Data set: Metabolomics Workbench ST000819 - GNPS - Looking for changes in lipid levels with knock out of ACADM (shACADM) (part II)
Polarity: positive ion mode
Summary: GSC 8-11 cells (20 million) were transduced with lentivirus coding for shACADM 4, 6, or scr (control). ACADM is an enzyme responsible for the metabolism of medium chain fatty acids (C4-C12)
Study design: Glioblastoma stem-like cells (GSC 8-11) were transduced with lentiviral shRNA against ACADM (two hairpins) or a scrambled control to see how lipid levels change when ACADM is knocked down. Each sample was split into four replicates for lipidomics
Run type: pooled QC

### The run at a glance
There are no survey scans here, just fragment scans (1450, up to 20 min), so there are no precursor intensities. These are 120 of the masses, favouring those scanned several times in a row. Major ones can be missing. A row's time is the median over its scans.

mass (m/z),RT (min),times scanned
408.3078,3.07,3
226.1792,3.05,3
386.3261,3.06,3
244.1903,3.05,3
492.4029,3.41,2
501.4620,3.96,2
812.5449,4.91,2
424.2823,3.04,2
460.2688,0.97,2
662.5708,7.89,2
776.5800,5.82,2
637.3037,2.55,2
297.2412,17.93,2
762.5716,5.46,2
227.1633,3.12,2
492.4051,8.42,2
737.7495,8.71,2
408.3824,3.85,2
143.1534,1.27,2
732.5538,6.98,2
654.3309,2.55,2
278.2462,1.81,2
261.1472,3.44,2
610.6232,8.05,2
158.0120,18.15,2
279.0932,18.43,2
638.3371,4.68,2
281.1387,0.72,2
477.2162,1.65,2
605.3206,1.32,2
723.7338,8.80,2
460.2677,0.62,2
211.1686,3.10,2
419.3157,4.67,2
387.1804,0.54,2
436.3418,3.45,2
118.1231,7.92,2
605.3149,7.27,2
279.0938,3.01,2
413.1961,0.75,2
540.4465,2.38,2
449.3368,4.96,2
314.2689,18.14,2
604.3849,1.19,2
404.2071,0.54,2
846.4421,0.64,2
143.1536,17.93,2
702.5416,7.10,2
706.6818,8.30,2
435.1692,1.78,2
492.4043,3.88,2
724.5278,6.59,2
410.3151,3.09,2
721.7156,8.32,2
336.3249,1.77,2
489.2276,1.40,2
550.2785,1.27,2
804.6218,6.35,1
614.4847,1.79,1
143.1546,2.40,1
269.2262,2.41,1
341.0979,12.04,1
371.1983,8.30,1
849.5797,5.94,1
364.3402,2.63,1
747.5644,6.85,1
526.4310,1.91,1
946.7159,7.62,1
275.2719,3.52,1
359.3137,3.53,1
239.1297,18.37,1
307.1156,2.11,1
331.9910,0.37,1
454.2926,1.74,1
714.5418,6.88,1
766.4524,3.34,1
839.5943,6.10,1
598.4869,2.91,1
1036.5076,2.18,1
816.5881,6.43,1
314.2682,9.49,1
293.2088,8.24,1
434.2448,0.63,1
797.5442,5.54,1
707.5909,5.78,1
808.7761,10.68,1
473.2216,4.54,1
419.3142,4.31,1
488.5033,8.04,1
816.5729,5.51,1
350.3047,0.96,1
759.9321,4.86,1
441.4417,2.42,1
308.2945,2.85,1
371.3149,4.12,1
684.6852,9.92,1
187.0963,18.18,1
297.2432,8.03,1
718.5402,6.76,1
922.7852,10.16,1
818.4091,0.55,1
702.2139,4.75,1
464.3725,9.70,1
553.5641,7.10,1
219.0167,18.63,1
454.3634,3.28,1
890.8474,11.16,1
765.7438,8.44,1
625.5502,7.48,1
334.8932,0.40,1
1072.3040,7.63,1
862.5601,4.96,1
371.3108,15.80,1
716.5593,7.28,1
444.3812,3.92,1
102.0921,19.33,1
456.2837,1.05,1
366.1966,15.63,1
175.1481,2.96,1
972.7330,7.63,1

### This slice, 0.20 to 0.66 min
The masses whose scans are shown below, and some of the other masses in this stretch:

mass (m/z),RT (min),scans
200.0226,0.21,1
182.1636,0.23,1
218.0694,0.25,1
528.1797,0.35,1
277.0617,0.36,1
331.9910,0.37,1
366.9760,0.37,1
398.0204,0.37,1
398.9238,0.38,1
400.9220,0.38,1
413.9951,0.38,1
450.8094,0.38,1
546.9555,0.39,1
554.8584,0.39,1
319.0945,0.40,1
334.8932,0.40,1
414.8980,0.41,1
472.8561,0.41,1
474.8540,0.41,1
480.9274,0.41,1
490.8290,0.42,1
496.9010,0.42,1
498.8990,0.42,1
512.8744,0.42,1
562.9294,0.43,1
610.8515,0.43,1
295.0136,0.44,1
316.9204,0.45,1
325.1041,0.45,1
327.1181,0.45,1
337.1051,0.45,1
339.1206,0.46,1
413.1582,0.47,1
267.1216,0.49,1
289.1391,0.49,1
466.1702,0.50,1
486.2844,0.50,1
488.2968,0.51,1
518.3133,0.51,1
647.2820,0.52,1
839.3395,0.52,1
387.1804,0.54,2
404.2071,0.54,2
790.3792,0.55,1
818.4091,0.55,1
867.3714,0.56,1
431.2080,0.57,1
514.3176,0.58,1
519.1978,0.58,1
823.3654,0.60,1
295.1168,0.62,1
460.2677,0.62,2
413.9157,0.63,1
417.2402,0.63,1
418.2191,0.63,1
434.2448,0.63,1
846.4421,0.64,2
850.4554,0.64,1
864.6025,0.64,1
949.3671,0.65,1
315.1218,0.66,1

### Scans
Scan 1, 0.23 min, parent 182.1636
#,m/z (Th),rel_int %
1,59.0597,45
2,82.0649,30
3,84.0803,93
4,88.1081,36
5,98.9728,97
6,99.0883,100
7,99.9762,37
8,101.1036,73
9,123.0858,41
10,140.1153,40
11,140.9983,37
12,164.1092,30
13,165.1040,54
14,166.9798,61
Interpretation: Low-mass fragments fit 84.0803 C5H10N+, 82.0649 C5H8N+, 59.0597 C2H7N2+. Formula: undetermined. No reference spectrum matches.

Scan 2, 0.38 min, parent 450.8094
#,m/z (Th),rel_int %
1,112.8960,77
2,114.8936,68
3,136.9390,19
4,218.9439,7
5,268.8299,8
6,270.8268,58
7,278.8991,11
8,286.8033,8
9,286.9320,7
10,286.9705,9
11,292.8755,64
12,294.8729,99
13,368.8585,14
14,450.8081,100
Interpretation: Likely inorganic or metal-containing ion. (p = 0.80)

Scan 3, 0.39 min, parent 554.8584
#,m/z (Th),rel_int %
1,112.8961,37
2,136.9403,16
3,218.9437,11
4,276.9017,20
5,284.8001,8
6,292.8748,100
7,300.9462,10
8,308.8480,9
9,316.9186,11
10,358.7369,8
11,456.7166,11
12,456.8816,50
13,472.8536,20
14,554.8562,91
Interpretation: Likely inorganic or metal-containing ion. (p = 0.80)

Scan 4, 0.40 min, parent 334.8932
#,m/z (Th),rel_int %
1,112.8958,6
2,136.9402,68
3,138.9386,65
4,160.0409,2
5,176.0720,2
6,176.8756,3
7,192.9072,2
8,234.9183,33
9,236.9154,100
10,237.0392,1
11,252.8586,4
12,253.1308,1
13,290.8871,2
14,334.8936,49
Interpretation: Likely inorganic or metal-containing ion. (p = 0.80)

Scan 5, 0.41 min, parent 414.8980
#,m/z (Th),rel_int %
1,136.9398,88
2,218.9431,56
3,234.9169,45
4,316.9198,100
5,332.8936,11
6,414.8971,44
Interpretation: Likely inorganic or metal-containing ion. (p = 0.80)

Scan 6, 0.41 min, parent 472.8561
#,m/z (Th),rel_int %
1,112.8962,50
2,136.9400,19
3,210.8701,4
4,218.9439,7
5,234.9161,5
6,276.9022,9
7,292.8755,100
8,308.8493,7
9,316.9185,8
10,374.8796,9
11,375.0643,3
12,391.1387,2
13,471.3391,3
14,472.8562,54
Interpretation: Likely inorganic or metal-containing ion. (p = 0.80)

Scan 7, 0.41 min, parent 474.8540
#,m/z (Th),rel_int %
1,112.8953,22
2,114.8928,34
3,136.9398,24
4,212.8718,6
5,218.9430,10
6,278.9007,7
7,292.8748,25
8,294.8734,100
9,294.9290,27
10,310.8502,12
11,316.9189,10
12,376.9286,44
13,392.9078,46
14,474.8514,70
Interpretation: Likely inorganic or metal-containing ion. (p = 0.80)

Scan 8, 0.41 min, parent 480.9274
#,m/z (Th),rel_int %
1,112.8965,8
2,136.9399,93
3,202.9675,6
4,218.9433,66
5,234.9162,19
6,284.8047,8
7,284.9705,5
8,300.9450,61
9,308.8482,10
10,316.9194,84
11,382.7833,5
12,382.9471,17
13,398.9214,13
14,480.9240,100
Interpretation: Likely inorganic or metal-containing ion. (p = 0.80)

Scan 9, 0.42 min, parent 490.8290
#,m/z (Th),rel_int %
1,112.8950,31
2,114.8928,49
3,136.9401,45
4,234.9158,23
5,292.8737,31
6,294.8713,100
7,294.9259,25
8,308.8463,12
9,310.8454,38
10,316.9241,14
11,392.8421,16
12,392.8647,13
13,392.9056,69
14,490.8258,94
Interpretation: Likely inorganic or metal-containing ion. (p = 0.80)

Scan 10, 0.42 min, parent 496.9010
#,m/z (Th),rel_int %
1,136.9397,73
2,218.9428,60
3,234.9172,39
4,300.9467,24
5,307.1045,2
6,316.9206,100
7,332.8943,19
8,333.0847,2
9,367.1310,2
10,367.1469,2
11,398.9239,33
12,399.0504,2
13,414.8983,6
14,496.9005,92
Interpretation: Likely inorganic or metal-containing ion. (p = 0.80)

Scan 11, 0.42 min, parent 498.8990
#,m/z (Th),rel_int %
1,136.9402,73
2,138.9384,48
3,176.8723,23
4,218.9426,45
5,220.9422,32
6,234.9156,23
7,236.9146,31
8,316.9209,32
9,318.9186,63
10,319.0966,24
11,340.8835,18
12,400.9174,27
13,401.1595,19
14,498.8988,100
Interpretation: Likely salt cluster ion. (p = 0.80)

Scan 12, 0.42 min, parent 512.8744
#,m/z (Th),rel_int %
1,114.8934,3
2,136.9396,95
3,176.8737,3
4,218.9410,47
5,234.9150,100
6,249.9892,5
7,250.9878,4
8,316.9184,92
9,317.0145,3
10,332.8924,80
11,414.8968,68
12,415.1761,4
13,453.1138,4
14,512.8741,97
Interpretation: Likely inorganic or metal-containing ion. (p = 0.80)

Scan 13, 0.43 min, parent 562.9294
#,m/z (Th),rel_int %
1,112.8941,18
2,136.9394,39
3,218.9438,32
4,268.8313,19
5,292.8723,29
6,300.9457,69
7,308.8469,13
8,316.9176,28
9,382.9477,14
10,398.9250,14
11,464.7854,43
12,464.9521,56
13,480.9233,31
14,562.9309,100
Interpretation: Likely inorganic or metal-containing ion. (p = 0.80)

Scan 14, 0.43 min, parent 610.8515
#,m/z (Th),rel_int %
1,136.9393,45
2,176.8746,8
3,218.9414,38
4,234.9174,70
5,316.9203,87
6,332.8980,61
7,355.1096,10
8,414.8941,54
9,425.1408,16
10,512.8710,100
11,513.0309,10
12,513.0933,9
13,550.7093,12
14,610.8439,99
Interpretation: Likely inorganic or metal-containing ion. (p = 0.80)

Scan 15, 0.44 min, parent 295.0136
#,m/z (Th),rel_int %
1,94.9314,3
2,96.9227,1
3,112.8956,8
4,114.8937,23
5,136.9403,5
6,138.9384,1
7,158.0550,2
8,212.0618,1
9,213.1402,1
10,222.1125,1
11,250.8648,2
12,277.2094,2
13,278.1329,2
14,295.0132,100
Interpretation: Likely inorganic or metal-containing ion. (p = 0.80)

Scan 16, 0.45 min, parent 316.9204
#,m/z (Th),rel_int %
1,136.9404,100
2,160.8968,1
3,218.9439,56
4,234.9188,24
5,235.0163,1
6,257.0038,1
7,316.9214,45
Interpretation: Likely salt cluster ion: C4H9O8PNaK2+. (p = 0.97)

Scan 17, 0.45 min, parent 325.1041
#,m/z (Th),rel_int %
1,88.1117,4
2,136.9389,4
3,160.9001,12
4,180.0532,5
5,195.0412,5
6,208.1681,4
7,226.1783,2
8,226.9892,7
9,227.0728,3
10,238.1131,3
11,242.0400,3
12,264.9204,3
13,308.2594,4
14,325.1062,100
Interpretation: Low-mass fragments fit 88.1117 C5H14N+. Formula: undetermined. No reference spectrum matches.

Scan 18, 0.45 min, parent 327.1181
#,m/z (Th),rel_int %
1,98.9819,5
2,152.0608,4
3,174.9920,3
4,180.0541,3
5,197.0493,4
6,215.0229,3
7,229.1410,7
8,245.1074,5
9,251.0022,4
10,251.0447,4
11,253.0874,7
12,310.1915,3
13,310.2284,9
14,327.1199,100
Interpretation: Ion formula probably C14H19N2O7+. This spectrum alone may not be enough to confirm it.

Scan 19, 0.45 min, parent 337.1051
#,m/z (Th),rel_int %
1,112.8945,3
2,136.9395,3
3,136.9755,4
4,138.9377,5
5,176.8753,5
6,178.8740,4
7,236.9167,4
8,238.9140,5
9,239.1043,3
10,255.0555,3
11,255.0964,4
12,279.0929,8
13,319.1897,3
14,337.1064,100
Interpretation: Ion formula probably C18H18NaO5+. This ion alone may not settle the call.

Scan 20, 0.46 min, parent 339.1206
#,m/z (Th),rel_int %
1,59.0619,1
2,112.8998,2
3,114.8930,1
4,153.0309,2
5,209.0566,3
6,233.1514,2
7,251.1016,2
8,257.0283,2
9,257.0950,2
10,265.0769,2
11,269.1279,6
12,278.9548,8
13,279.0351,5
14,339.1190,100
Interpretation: Formula: undetermined. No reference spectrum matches.

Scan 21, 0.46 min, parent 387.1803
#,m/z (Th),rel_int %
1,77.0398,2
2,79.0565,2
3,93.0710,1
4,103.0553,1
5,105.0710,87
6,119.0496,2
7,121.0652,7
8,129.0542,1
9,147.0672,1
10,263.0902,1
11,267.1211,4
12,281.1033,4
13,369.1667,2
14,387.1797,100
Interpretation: Ion formula probably C22H27O6+. A better scan would help confirm this.

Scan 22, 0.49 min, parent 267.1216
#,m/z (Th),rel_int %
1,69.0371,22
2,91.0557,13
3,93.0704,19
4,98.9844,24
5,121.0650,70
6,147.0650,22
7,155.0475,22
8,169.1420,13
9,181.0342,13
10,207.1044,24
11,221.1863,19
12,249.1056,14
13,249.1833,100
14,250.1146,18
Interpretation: Ion formula probably C12H20NaO5+. This spectrum alone may not be enough to confirm it.

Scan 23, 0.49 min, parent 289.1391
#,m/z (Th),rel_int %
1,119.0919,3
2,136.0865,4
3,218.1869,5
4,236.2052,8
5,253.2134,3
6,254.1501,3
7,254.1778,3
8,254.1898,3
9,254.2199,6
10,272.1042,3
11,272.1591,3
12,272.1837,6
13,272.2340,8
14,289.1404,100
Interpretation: Low-mass fragments fit 136.0865 C7H10N3+. Formula: undetermined. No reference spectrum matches.

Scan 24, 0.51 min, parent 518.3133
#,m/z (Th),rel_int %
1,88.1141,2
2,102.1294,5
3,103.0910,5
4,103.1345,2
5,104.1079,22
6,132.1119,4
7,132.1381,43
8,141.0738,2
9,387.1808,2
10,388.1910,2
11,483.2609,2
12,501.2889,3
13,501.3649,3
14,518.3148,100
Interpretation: Low-mass fragments fit 132.1381 C7H18NO+, 104.1079 C5H14NO+. Formula: undetermined. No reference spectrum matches.

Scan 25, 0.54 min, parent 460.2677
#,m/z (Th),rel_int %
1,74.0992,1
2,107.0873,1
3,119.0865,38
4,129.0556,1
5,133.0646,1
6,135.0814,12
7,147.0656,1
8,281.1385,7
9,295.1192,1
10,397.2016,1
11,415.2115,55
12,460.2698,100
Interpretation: Ion formula probably C26H38NO6+. (p = 0.59).
Annotated peaks: 119.0865 = C9H11+; 135.0814 = C9H11O+; 281.1385 = C15H21O5+ (loss of C11H17NO); 415.2115 = C24H31O6+ (loss of C2H7N); 460.2698 = precursor

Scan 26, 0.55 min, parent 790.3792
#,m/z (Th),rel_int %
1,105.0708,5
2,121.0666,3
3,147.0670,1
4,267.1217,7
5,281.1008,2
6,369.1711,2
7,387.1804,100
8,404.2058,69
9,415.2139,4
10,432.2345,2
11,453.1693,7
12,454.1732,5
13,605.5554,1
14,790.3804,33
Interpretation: Ion formula probably C44H56NO12+. This ion alone may not settle the call. (p = 0.88).
Annotated peaks: 105.0708 = C8H9+; 267.1217 = C14H19O5+; 387.1804 = C22H27O6+; 404.2058 = C22H30NO6+; 453.1693 = C29H25O5+; 454.1732 = C21H28NO10+; 790.3804 = precursor

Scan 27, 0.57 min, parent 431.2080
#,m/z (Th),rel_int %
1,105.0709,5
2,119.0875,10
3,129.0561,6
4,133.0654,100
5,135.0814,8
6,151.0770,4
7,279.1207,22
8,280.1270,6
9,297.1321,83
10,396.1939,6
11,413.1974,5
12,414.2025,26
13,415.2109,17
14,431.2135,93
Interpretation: Low-mass fragments fit 135.0814 C9H11O+, 105.0709 C8H9+. Formula: undetermined. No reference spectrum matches.

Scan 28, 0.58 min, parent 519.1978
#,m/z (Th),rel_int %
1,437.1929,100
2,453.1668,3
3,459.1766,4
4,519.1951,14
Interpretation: Ion formula probably C24H28N6NaO6+. This ion alone may not settle the call. (p = 0.57)

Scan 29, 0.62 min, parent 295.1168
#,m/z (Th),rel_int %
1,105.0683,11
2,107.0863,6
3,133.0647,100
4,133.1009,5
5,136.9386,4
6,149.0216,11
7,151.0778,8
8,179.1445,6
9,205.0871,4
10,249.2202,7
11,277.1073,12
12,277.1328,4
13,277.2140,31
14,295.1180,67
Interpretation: Precursor loses H2O to 277.1073, C6H10O5 to 133.0647. Low-mass fragments fit 133.1009 C10H13+, 107.0863 C8H11+. Formula: undetermined. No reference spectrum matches.

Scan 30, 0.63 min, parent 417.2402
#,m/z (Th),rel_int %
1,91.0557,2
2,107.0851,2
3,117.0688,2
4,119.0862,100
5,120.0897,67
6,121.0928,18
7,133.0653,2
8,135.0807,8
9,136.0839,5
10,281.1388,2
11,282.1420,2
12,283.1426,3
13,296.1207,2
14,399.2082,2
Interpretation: Low-mass fragments fit 135.0807 C9H11O+, 119.0862 C9H11+. Formula: undetermined. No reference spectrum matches.

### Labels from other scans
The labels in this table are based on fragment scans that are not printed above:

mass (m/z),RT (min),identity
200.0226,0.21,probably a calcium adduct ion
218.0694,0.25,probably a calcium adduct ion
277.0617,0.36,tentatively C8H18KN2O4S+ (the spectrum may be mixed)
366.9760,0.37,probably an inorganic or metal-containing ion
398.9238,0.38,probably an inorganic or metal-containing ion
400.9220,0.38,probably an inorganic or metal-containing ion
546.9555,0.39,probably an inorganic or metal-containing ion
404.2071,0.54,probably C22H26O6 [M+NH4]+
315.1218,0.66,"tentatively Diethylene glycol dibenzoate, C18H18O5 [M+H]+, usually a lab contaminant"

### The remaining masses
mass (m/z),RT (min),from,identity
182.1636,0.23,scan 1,unassigned
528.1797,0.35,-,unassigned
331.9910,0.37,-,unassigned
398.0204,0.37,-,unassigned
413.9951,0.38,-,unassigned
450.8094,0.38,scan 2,probably an inorganic or metal-containing ion
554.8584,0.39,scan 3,probably an inorganic or metal-containing ion
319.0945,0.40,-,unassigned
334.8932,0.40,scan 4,probably an inorganic or metal-containing ion
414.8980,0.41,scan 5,probably an inorganic or metal-containing ion
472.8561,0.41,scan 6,probably an inorganic or metal-containing ion
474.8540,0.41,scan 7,probably an inorganic or metal-containing ion
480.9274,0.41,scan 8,probably an inorganic or metal-containing ion
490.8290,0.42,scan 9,probably an inorganic or metal-containing ion
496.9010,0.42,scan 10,probably an inorganic or metal-containing ion
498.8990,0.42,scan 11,probably a salt cluster ion
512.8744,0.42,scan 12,probably an inorganic or metal-containing ion
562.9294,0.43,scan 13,probably an inorganic or metal-containing ion
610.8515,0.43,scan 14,probably an inorganic or metal-containing ion
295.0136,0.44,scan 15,probably an inorganic or metal-containing ion
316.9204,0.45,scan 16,probably a salt cluster ion
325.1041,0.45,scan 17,unassigned
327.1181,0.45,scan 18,tentatively C14H19N2O7+
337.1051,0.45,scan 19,tentatively C18H18NaO5+
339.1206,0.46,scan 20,unassigned
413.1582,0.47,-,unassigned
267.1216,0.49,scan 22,tentatively C12H20NaO5+
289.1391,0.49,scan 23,unassigned
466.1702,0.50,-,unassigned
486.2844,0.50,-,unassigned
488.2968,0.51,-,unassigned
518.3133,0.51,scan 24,unassigned
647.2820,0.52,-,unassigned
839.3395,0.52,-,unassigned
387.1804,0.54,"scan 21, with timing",probably [M+H]+ of the molecule that gives 404.2071 (C22H26O6)
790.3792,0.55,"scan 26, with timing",probably [2M+NH4]+ of the molecule that gives 404.2071 (C22H26O6)
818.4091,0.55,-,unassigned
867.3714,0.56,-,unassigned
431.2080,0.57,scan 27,unassigned
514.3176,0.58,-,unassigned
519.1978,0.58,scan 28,tentatively C24H28N6NaO6+
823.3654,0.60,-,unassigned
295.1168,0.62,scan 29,unassigned
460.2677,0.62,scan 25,tentatively C26H38NO6+
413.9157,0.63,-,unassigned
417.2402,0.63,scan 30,unassigned
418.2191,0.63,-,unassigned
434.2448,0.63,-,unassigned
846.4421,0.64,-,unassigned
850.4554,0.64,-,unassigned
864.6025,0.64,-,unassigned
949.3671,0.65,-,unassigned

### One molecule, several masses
- At 0.54 min, 3 masses probably come from one molecule, C22H26O6: 404.2071 [M+NH4]+, 387.1804 [M+H]+ and 790.3792 [2M+NH4]+.